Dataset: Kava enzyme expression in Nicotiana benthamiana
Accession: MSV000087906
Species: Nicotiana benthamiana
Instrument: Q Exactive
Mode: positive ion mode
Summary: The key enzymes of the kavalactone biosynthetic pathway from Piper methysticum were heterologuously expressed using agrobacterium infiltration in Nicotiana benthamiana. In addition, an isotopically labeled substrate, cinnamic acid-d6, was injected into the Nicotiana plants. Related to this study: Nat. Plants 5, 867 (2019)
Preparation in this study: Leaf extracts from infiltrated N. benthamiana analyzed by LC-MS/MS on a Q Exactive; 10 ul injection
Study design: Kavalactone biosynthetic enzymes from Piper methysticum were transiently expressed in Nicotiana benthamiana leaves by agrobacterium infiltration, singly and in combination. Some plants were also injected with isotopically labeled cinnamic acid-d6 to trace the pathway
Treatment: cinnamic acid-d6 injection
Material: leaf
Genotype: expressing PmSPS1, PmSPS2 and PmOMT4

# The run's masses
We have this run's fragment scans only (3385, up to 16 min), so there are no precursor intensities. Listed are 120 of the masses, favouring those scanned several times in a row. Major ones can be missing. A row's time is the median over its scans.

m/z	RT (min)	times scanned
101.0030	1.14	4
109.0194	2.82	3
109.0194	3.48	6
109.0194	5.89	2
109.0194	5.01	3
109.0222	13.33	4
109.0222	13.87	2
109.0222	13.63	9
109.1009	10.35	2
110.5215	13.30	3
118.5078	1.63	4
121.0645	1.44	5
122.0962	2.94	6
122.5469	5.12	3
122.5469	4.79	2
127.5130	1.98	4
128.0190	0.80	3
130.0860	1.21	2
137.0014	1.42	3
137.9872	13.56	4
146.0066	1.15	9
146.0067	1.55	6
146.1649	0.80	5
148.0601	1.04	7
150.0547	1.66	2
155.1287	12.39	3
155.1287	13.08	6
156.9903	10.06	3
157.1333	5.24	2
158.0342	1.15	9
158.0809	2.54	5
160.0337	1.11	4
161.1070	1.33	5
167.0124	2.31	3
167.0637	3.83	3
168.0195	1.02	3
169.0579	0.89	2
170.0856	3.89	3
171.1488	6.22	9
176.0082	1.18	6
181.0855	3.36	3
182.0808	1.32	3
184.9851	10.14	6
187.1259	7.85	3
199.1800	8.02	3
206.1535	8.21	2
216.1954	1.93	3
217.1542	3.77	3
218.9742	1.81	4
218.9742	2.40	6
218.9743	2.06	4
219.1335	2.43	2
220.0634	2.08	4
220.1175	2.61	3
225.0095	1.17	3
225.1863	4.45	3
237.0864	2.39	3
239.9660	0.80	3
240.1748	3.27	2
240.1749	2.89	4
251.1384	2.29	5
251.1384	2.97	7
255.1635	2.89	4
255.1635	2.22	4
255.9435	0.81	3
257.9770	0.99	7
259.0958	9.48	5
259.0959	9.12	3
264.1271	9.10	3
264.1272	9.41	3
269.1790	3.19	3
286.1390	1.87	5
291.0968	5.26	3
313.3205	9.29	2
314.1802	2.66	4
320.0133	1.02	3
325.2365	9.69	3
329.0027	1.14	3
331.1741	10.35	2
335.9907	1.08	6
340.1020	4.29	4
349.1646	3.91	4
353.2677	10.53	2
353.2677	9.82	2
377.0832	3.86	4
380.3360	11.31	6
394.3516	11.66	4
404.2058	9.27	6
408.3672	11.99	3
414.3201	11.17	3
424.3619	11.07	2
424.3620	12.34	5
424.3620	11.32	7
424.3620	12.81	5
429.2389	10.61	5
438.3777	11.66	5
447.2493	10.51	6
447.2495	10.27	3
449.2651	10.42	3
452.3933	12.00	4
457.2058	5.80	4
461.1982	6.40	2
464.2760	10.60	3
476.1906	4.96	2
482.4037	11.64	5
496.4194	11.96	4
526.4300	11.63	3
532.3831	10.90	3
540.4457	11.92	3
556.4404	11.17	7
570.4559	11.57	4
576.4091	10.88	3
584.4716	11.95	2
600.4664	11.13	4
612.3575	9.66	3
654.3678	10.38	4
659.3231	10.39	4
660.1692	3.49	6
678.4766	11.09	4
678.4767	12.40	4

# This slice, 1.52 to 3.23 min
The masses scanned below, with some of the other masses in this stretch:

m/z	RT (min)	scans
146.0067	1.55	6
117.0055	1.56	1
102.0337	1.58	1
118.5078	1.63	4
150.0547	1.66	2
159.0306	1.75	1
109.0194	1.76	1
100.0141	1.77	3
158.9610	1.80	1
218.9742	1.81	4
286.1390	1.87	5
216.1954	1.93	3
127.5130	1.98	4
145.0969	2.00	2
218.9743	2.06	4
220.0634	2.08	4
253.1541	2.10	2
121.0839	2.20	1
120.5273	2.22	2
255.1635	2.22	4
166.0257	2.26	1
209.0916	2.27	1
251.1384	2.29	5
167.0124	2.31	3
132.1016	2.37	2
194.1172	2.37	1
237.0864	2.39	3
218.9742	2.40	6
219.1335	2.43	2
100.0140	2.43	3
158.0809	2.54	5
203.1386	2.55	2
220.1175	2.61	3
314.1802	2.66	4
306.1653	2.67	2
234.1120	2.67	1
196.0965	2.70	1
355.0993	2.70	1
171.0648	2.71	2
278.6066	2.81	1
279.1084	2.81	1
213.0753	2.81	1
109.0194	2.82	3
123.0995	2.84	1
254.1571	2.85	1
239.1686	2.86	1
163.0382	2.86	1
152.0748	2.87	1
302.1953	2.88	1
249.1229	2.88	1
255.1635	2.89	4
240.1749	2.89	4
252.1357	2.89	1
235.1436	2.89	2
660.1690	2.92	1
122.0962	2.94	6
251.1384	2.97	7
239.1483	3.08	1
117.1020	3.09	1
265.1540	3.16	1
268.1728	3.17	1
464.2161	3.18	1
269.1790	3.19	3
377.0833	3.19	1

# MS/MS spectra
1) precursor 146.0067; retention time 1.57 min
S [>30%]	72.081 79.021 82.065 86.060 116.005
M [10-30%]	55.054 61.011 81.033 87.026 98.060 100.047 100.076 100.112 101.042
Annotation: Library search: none. No formula scored well.

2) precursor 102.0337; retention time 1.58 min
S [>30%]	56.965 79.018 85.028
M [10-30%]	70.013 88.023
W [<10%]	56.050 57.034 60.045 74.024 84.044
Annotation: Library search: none. No formula scored well.

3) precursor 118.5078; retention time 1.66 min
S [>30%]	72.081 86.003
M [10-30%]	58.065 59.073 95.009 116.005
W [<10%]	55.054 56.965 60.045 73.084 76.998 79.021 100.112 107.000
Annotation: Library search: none. No formula scored well.

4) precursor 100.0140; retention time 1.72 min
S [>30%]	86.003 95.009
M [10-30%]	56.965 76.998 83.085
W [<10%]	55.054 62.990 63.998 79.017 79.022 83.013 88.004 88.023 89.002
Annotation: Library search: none. No formula scored well. By mass alone: 83.013 C4H3O2+.

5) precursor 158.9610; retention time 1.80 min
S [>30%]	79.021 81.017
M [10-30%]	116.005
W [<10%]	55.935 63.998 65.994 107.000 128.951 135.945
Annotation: Likely inorganic or metal-containing ion. This scan alone may not settle the call.

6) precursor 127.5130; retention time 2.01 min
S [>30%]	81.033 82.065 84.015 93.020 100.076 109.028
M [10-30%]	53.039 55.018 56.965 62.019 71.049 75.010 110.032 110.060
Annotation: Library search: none. No formula scored well.

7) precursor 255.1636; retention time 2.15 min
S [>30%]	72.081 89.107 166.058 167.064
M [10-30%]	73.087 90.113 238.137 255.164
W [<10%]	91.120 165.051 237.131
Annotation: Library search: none. No formula scored well. Mass differences fit NH3 to 238.137. By mass alone: 89.107 C4H13N2+, 72.081 C4H10N+.

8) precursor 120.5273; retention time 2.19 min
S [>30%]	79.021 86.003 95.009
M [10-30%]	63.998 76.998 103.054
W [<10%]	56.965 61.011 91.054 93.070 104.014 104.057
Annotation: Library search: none. No formula scored well.

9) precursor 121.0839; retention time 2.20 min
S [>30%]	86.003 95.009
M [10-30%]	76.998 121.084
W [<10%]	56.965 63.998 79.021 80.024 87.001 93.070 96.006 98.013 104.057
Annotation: Ion formula C8H10N+; adduct and structure open. The selected precursor is its M+1 isotope peak.

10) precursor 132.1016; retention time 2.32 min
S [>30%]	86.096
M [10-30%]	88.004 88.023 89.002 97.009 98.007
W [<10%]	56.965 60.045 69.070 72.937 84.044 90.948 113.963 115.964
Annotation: C6H14NO2+; most likely C6H13NO2 as [M+H]+. No structure assigned.
Candidates for C6H13NO2 [M+H]+, with the chance of each: Leucine, CC(C)CC(N)C(=O)O, p=0.13; Isoleucine, CCC(C)C(N)C(=O)O, p=0.06; Norleucine, CCCCC(N)C(=O)O, p=0.04; something else, p=0.77
Assigned peaks: 69.070 = C5H9+ loss of CH5NO2; 84.044 = C4H6NO+; 86.096 = C5H12N+ loss of CH2O2

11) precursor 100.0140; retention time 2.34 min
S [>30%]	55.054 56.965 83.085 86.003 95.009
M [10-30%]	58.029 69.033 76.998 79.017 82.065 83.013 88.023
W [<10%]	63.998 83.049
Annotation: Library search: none. No formula scored well. By mass alone: 83.013 C4H3O2+.

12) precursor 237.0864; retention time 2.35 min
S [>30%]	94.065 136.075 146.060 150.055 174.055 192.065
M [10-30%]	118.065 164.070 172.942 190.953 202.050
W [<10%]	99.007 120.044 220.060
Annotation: Formylkynurenine, C11H12N2O4, [M+H]+, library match (level 2). SMILES NC(CC(=O)c1ccccc1NC=O)C(=O)O.
Assigned peaks: 94.065 = C6H8N+ loss of C5H5NO4; 99.007 = C4H3O3+ loss of C7H10N2O; 118.065 = C8H8N+ loss of C3H5NO4; 120.044 = C7H6NO+ loss of C4H7NO3; 136.075 = C8H10NO+ loss of C3H3NO3; 146.060 = C9H8NO+ loss of C2H5NO3; 150.055 = C8H8NO2+ loss of C3H5NO2; 164.070 = C9H10NO2+ loss of C2H3NO2; 174.055 = C10H8NO2+ loss of CH5NO2; 192.065 = C10H10NO3+ loss of CH3NO; 202.050 = C11H8NO3+ loss of H2O + NH3; 220.060 = C11H10NO4+ loss of NH3

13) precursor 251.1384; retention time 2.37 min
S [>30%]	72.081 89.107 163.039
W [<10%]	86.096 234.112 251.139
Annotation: C13H18N2O3, seen as [M+H]+; assigned to Caffeoyl putrescin, NCCCCNC(=O)C=Cc1ccc(O)c(O)c1. Likely class: Cinnamic acids and derivatives.
Candidates for C13H18N2O3 [M+H]+, with the chance of each: Caffeoyl putrescin, NCCCCNC(=O)C=Cc1ccc(O)c(O)c1, p=0.99; something else, p=0.01
Assigned peaks: 72.081 = C4H10N+ loss of C9H9NO3; 89.107 = C4H13N2+ loss of C9H6O3; 163.039 = C9H7O3+ caffeoyl acylium; 234.112 = C13H16NO3+ loss of NH3; 251.139 = C13H19N2O3+ (precursor)

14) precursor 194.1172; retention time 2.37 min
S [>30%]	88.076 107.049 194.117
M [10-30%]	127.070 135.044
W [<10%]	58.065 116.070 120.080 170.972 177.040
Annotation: Ion formula C11H16NO2+; adduct and structure open.
Candidates for C11H16NO2 [M]+, with the chance of each: C[N+](C)(C)CC(=O)c1ccc(O)cc1 (in silico), p=0.07; C[N+](C)(C)C(=O)Cc1ccc(O)cc1 (in silico), p=0.03; something else, p=0.90
Assigned peaks: 58.065 = C3H8N+ loss of C8H8O2; 88.076 = C4H10NO+ loss of C7H6O; 107.049 = C7H7O+ loss of C4H9NO; 116.070 = C5H10NO2+ loss of C6H6; 135.044 = C8H7O2+ loss of C3H9N; 194.117 = C11H16NO2+ (precursor)

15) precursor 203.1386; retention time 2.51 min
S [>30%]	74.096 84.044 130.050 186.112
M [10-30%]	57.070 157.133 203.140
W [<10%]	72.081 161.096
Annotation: C9H19N2O3+; most likely C9H18N2O3 as [M+H]+. No structure assigned.
Candidates for C9H18N2O3 [M+H]+, with the chance of each: 2-amino-5-(butylamino)-5-oxopentanoic acid, CCCCNC(=O)CCC(N)C(=O)O, p=0.05; 2-amino-5-(2-methylpropylamino)-5-oxopentanoic acid, CC(C)CNC(=O)CCC(N)C(=O)O (in silico), p=0.05; something else, p=0.90
Assigned peaks: 57.070 = C4H9+ loss of C5H10N2O3; 72.081 = C4H10N+ loss of C5H9NO3; 74.096 = C4H12N+ loss of C5H7NO3; 84.044 = C4H6NO+ loss of C5H13NO2; 130.050 = C5H8NO3+ loss of C4H11N; 157.133 = C8H17N2O+ loss of CH2O2; 186.112 = C9H16NO3+ loss of NH3; 203.140 = C9H19N2O3+ (precursor)

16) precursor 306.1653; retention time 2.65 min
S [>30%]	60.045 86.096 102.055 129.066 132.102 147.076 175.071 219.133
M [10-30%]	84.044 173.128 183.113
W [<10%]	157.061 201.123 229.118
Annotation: C12H24N3O6+; most likely C12H23N3O6 as [M+H]+. No structure assigned.
Candidates for C12H23N3O6 [M+H]+, with the chance of each: Ser-Ser-Leu, CC(C)CC(NC(=O)C(CO)NC(=O)C(N)CO)C(=O)O, p=0.49; Ser-Ser-Ile, CCC(C)C(NC(=O)C(CO)NC(=O)C(N)CO)C(=O)O, p=0.10; something else, p=0.41
Assigned peaks: 60.045 = C2H6NO+; 84.044 = C4H6NO+; 86.096 = C5H12N+; 102.055 = C4H8NO2+; 129.066 = C5H9N2O2+ loss of C7H15NO4; 132.102 = C6H14NO2+ loss of C6H10N2O4; 147.076 = C5H11N2O3+ loss of C7H13NO3; 157.061 = C6H9N2O3+ loss of C6H15NO3; 173.128 = C8H17N2O2+ loss of C4H7NO4; 175.071 = C6H11N2O4+ loss of C6H13NO2; 183.113 = C9H15N2O2+ loss of C3H9NO4; 201.123 = C9H17N2O3+ loss of C3H7NO3; 219.133 = C9H19N2O4+ loss of C3H5NO2; 229.118 = C10H17N2O4+ loss of C2H7NO2

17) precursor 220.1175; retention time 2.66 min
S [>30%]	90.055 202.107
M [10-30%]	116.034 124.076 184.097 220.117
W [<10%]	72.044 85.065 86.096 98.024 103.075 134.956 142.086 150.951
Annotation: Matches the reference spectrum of pantothenic acid. Formula C9H17NO5, ion [M+H]+, structure CC(C)(CO)C(O)C(=O)NCCC(=O)O. Regioisomers cannot be ruled out by MS2.
Assigned peaks: 72.044 = C3H6NO+ loss of C6H12O4; 85.065 = C5H9O+ loss of C4H9NO4; 86.096 = C5H12N+ loss of C4H6O5; 90.055 = C3H8NO2+ loss of C6H10O3; 98.024 = C4H4NO2+; 103.075 = C5H11O2+ loss of C4H7NO3; 116.034 = C4H6NO3+ loss of C5H12O2; 124.076 = C7H10NO+; 142.086 = C7H12NO2+ loss of C2H6O3; 184.097 = C9H14NO3+ loss of 2 H2O; 202.107 = C9H16NO4+ loss of H2O; 220.117 = C9H18NO5+ (precursor)

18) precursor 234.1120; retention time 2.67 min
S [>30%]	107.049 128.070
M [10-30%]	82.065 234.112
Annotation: Ion formula C13H16NO3+; adduct and structure open.
Assigned peaks: 82.065 = C5H8N+ loss of C8H8O3; 107.049 = C7H7O+ loss of C6H9NO2; 128.070 = C6H10NO2+ loss of C7H6O; 234.112 = C13H16NO3+ (precursor)

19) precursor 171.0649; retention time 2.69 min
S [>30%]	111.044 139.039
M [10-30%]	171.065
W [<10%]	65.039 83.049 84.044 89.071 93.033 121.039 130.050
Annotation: C8H11O4+; most likely C8H10O4 as [M+H]+. No structure assigned.
Assigned peaks: 111.044 = C6H7O2+ loss of C2H4O2; 139.039 = C7H7O3+ loss of CH4O; 171.065 = C8H11O4+ (precursor)

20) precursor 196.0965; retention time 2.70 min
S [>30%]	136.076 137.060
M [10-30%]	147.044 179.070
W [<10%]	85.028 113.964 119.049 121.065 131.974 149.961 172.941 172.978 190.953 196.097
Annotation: [M+H]+ of C10H13NO3. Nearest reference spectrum Tyrosine methyl ester, COC(=O)C(N)Cc1ccc(O)cc1; the fit is partial, so an isomer is as likely.
Assigned peaks: 119.049 = C8H7O+ loss of C2H7NO2; 136.076 = C8H10NO+ loss of C2H4O2; 137.060 = C8H9O2+ loss of C2H5NO; 147.044 = C9H7O2+; 179.070 = C10H11O3+ loss of NH3; 196.097 = C10H14NO3+ (precursor)

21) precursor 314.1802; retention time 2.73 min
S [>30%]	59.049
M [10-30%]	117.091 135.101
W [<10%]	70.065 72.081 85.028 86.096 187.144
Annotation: C12H28NO8+; most likely C12H24O8 as [M+NH4]+. No structure assigned. Likely class: Organooxygen compounds.
Assigned peaks: 59.049 = C3H7O+; 117.091 = C6H13O2+ loss of C6H15NO6; 135.101 = C6H15O3+ loss of C6H13NO5

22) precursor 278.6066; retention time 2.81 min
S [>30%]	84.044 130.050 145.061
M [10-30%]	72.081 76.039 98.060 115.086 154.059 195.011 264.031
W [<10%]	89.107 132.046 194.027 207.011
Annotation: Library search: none. No formula scored well. By mass alone: 76.039 C2H6NO2+, 72.081 C4H10N+.

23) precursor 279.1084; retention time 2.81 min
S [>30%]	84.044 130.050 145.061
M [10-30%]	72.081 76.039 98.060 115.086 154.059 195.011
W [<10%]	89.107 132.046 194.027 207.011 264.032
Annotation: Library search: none. Formula candidates: C12H15N4O4+ 0.52. The first would be C12H14N4O4 as [M+H]+. Assuming C12H15N4O4+: peaks explained: 145.061 C5H9N2O3+, 130.050 C5H8NO3+, 115.086 C5H11N2O+, 98.060 C5H8NO+, 84.044 C4H6NO+, 76.039 C2H6NO2+, 72.081 C4H10N+.

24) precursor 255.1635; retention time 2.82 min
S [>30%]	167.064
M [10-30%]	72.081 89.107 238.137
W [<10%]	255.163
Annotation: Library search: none. Formula candidates: C12H23N4S+ 0.89. The first would be C12H22N4S as [M+H]+. Assuming C12H23N4S+: assigned ions: 238.137 C12H20N3S+, 167.064 C8H11N2S+, 89.107 C4H13N2+, 72.081 C4H10N+. Mass differences fit NH3 to 238.137.

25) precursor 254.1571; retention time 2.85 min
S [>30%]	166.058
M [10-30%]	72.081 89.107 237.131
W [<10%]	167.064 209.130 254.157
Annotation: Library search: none. No formula scored well. Mass differences fit NH3 to 237.131. By mass alone: 89.107 C4H13N2+, 72.081 C4H10N+.

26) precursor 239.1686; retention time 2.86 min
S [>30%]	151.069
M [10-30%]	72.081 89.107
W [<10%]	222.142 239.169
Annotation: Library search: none. No formula scored well.

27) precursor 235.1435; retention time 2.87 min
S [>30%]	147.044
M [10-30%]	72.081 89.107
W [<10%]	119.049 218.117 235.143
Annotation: Likely Coumaroyl putrescin, NCCCCNC(=O)C=Cc1ccc(O)cc1 (C13H18N2O2, [M+H]+).
Candidates for C13H18N2O2 [M+H]+, with the chance of each: Coumaroyl putrescin, NCCCCNC(=O)C=Cc1ccc(O)cc1, p=0.90; something else, p=0.10
Assigned peaks: 72.081 = C4H10N+ loss of C9H9NO2; 89.107 = C4H13N2+ loss of C9H6O2; 147.044 = C9H7O2+ coumaroyl acylium; 218.117 = C13H16NO2+ loss of NH3; 235.143 = C13H19N2O2+ (precursor)

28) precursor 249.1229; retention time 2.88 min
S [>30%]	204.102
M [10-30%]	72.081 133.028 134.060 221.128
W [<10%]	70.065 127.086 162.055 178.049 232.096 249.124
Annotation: Ion formula C13H17N2O3+; adduct and structure open.
Candidates for C13H16N2O3 [M+H]+, with the chance of each: NCCCCNC(=O)C=CC1=CC(=O)C(=O)C=C1 (in silico), p=0.17; something else, p=0.83
Assigned peaks: 70.065 = C4H8N+ loss of C9H9NO3; 72.081 = C4H10N+ loss of C9H7NO3; 133.028 = C8H5O2+ loss of C5H12N2O; 134.060 = C8H8NO+ loss of C5H9NO2; 204.102 = C12H14NO2+ loss of CH3NO; 221.128 = C12H17N2O2+ loss of CO; 232.096 = C13H14NO3+ loss of NH3; 249.124 = C13H17N2O3+ (precursor)

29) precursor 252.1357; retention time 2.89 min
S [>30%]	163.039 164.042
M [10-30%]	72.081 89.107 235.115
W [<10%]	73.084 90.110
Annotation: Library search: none. No formula scored well. By mass alone: 89.107 C4H13N2+, 72.081 C4H10N+.

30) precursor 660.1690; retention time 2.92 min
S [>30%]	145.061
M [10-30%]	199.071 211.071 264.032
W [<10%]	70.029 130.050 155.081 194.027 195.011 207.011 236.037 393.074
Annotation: Ion formula C26H34N3O15S+; adduct and structure open. Likely class: Carboxylic acids and derivatives.
Assigned peaks: 70.029 = C3H4NO+; 145.061 = C5H9N2O3+; 194.027 = C9H8NO2S+; 195.011 = C9H7O3S+; 199.071 = C8H11N2O4+; 211.071 = C9H11N2O4+; 236.037 = C11H10NO3S+; 264.032 = C12H10NO4S+

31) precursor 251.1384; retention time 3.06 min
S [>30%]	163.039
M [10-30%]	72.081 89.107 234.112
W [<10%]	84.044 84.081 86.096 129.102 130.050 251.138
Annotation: Formula C13H18N2O3, ion [M+H]+. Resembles Caffeoyl putrescin (NCCCCNC(=O)C=Cc1ccc(O)c(O)c1) but not peak for peak; possibly an isomer.
Assigned peaks: 72.081 = C4H10N+ loss of C9H9NO3; 89.107 = C4H13N2+ loss of C9H6O3; 163.039 = C9H7O3+ loss of C4H12N2; 234.112 = C13H16NO3+ loss of NH3; 251.138 = C13H19N2O3+ (precursor)

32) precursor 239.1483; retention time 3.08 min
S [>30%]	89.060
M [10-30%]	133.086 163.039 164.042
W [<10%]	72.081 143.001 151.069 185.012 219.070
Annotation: C10H23O6+; most likely C10H22O6 as [M+H]+. No structure assigned.
Candidates for C10H22O6 [M+H]+, with the chance of each: pentaethylene glycol, OCCOCCOCCOCCOCCO, p=0.44; something else, p=0.56
Assigned peaks: 89.060 = C4H9O2+ loss of C6H14O4; 133.086 = C6H13O3+ loss of C4H10O3

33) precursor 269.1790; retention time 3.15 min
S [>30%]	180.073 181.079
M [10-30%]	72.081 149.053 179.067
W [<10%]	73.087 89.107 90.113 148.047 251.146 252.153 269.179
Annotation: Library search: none. No formula scored well. By mass alone: 89.107 C4H13N2+, 72.081 C4H10N+.

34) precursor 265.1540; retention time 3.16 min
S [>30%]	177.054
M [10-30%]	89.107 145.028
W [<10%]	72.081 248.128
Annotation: Level 2: Feruloylputrescine | C14H20N2O3 | [M+H]+ | COc1cc(C=CC(=O)NCCCCN)ccc1O No standard was run, so an isomer is possible.
Assigned peaks: 72.081 = C4H10N+ loss of C10H11NO3; 89.107 = C4H13N2+ loss of C10H8O3; 145.028 = C9H5O2+; 177.054 = C10H9O3+ feruloyl acylium; 248.128 = C14H18NO3+ loss of NH3

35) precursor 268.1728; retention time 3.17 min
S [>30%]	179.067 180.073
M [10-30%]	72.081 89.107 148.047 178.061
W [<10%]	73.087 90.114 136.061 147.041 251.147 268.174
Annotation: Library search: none. No formula scored well. By mass alone: 89.107 C4H13N2+, 72.081 C4H10N+.

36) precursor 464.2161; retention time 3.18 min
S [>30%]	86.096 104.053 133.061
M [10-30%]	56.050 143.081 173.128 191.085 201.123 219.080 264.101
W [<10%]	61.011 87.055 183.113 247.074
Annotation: C18H34N5O7S+; most likely C18H33N5O7S as [M+H]+. No structure assigned. Likely class: Polypeptides.
Candidates for C18H33N5O7S [M+H]+, with the chance of each: CCC(C)C(N)C(=O)NC(CO)C(=O)NC(CCSC)C(=O)NC(CC(N)=O)C(=O)O (in silico), p=0.13; something else, p=0.87
Assigned peaks: 56.050 = C3H6N+; 86.096 = C5H12N+; 87.055 = C3H7N2O+; 104.053 = C4H10NS+; 133.061 = C4H9N2O3+; 143.081 = C6H11N2O2+; 173.128 = C8H17N2O2+; 183.113 = C9H15N2O2+; 201.123 = C9H17N2O3+; 264.101 = C9H18N3O4S+

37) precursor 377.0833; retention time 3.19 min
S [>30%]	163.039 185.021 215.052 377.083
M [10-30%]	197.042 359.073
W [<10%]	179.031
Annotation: [M+Na]+ of Chlorogenic Acid (C16H18O9); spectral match. O=C(C=Cc1ccc(O)c(O)c1)OC1CC(O)(C(=O)O)CC(O)C1O.
Assigned peaks: 163.039 = C9H7O3+ caffeoyl acylium; 179.031 = C7H8NaO4+ loss of C9H10O5; 185.021 = C9H6NaO3+ loss of C7H12O6; 197.042 = C7H10NaO5+ loss of C9H8O4; 215.052 = C7H12NaO6+ loss of C9H6O3; 359.073 = C16H16NaO8+ loss of H2O; 377.083 = C16H18NaO9+ (precursor)

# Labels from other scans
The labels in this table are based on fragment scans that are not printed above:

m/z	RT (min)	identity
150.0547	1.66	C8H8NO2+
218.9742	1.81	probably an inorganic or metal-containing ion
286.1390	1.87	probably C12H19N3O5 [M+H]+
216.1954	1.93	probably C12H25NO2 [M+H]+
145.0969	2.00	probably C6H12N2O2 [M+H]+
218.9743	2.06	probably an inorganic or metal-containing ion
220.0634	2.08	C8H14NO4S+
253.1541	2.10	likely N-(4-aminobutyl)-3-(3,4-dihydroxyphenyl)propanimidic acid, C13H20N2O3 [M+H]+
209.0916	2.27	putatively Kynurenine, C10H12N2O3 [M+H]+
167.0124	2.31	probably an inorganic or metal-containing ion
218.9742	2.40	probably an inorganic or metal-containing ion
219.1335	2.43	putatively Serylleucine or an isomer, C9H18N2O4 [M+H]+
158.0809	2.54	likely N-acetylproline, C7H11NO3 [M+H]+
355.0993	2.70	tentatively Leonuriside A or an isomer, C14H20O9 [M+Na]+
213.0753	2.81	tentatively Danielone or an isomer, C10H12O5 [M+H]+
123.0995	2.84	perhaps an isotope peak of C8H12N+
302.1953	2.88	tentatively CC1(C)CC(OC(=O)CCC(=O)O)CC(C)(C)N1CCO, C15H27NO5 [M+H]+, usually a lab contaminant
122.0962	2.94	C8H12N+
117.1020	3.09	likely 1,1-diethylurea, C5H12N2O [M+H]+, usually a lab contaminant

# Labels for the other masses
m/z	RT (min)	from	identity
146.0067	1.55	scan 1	not assigned
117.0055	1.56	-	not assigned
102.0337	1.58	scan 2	not assigned
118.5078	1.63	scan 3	not assigned
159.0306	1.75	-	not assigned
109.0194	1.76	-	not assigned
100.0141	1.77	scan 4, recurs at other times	not assigned (perhaps background, or a peak's tail)
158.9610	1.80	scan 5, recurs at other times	probably an inorganic or metal-containing ion (perhaps background, or a peak's tail)
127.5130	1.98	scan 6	not assigned
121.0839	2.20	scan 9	perhaps an isotope peak of C8H10N+
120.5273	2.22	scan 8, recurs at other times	not assigned (perhaps background, or a peak's tail)
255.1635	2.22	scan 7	not assigned
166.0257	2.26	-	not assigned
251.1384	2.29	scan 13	Caffeoyl putrescin, C13H18N2O3 [M+H]+
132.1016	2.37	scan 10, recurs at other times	probably C6H13NO2 [M+H]+ (perhaps background, or a peak's tail)
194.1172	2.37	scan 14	C11H16NO2+
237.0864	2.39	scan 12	putatively Formylkynurenine, C11H12N2O4 [M+H]+
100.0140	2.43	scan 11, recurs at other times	not assigned (perhaps background, or a peak's tail)
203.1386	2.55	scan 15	probably C9H18N2O3 [M+H]+
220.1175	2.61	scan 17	putatively pantothenic acid, C9H17NO5 [M+H]+
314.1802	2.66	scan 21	probably C12H24O8 [M+NH4]+
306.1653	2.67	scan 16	probably C12H23N3O6 [M+H]+
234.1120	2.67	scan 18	C13H16NO3+
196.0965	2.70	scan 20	tentatively Tyrosine methyl ester or an isomer, C10H13NO3 [M+H]+
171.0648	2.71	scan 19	probably C8H10O4 [M+H]+
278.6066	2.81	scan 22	not assigned
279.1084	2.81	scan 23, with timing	probably [M+2Na-H]+ of the molecule that gives 235.1436 (likely Coumaroyl putrescin)
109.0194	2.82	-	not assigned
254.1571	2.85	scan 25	not assigned
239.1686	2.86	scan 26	not assigned
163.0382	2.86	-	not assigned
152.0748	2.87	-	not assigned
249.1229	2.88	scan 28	C13H17N2O3+
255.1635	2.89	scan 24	not assigned
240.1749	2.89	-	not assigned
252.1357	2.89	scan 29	not assigned
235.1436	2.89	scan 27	likely Coumaroyl putrescin, C13H18N2O2 [M+H]+
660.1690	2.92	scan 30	C26H34N3O15S+
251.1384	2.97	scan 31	tentatively Caffeoyl putrescin or an isomer, C13H18N2O3 [M+H]+
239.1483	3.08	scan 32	probably C10H22O6 [M+H]+
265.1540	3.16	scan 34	putatively Feruloylputrescine, C14H20N2O3 [M+H]+
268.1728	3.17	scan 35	not assigned
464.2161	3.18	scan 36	probably C18H33N5O7S [M+H]+
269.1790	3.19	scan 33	not assigned
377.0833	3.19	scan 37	putatively Chlorogenic Acid, C16H18O9 [M+Na]+

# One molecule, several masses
- At 2.89 min, 2 masses probably come from one molecule, likely Coumaroyl putrescin (C13H18N2O2): 235.1436 [M+H]+ and 279.1084 [M+2Na-H]+.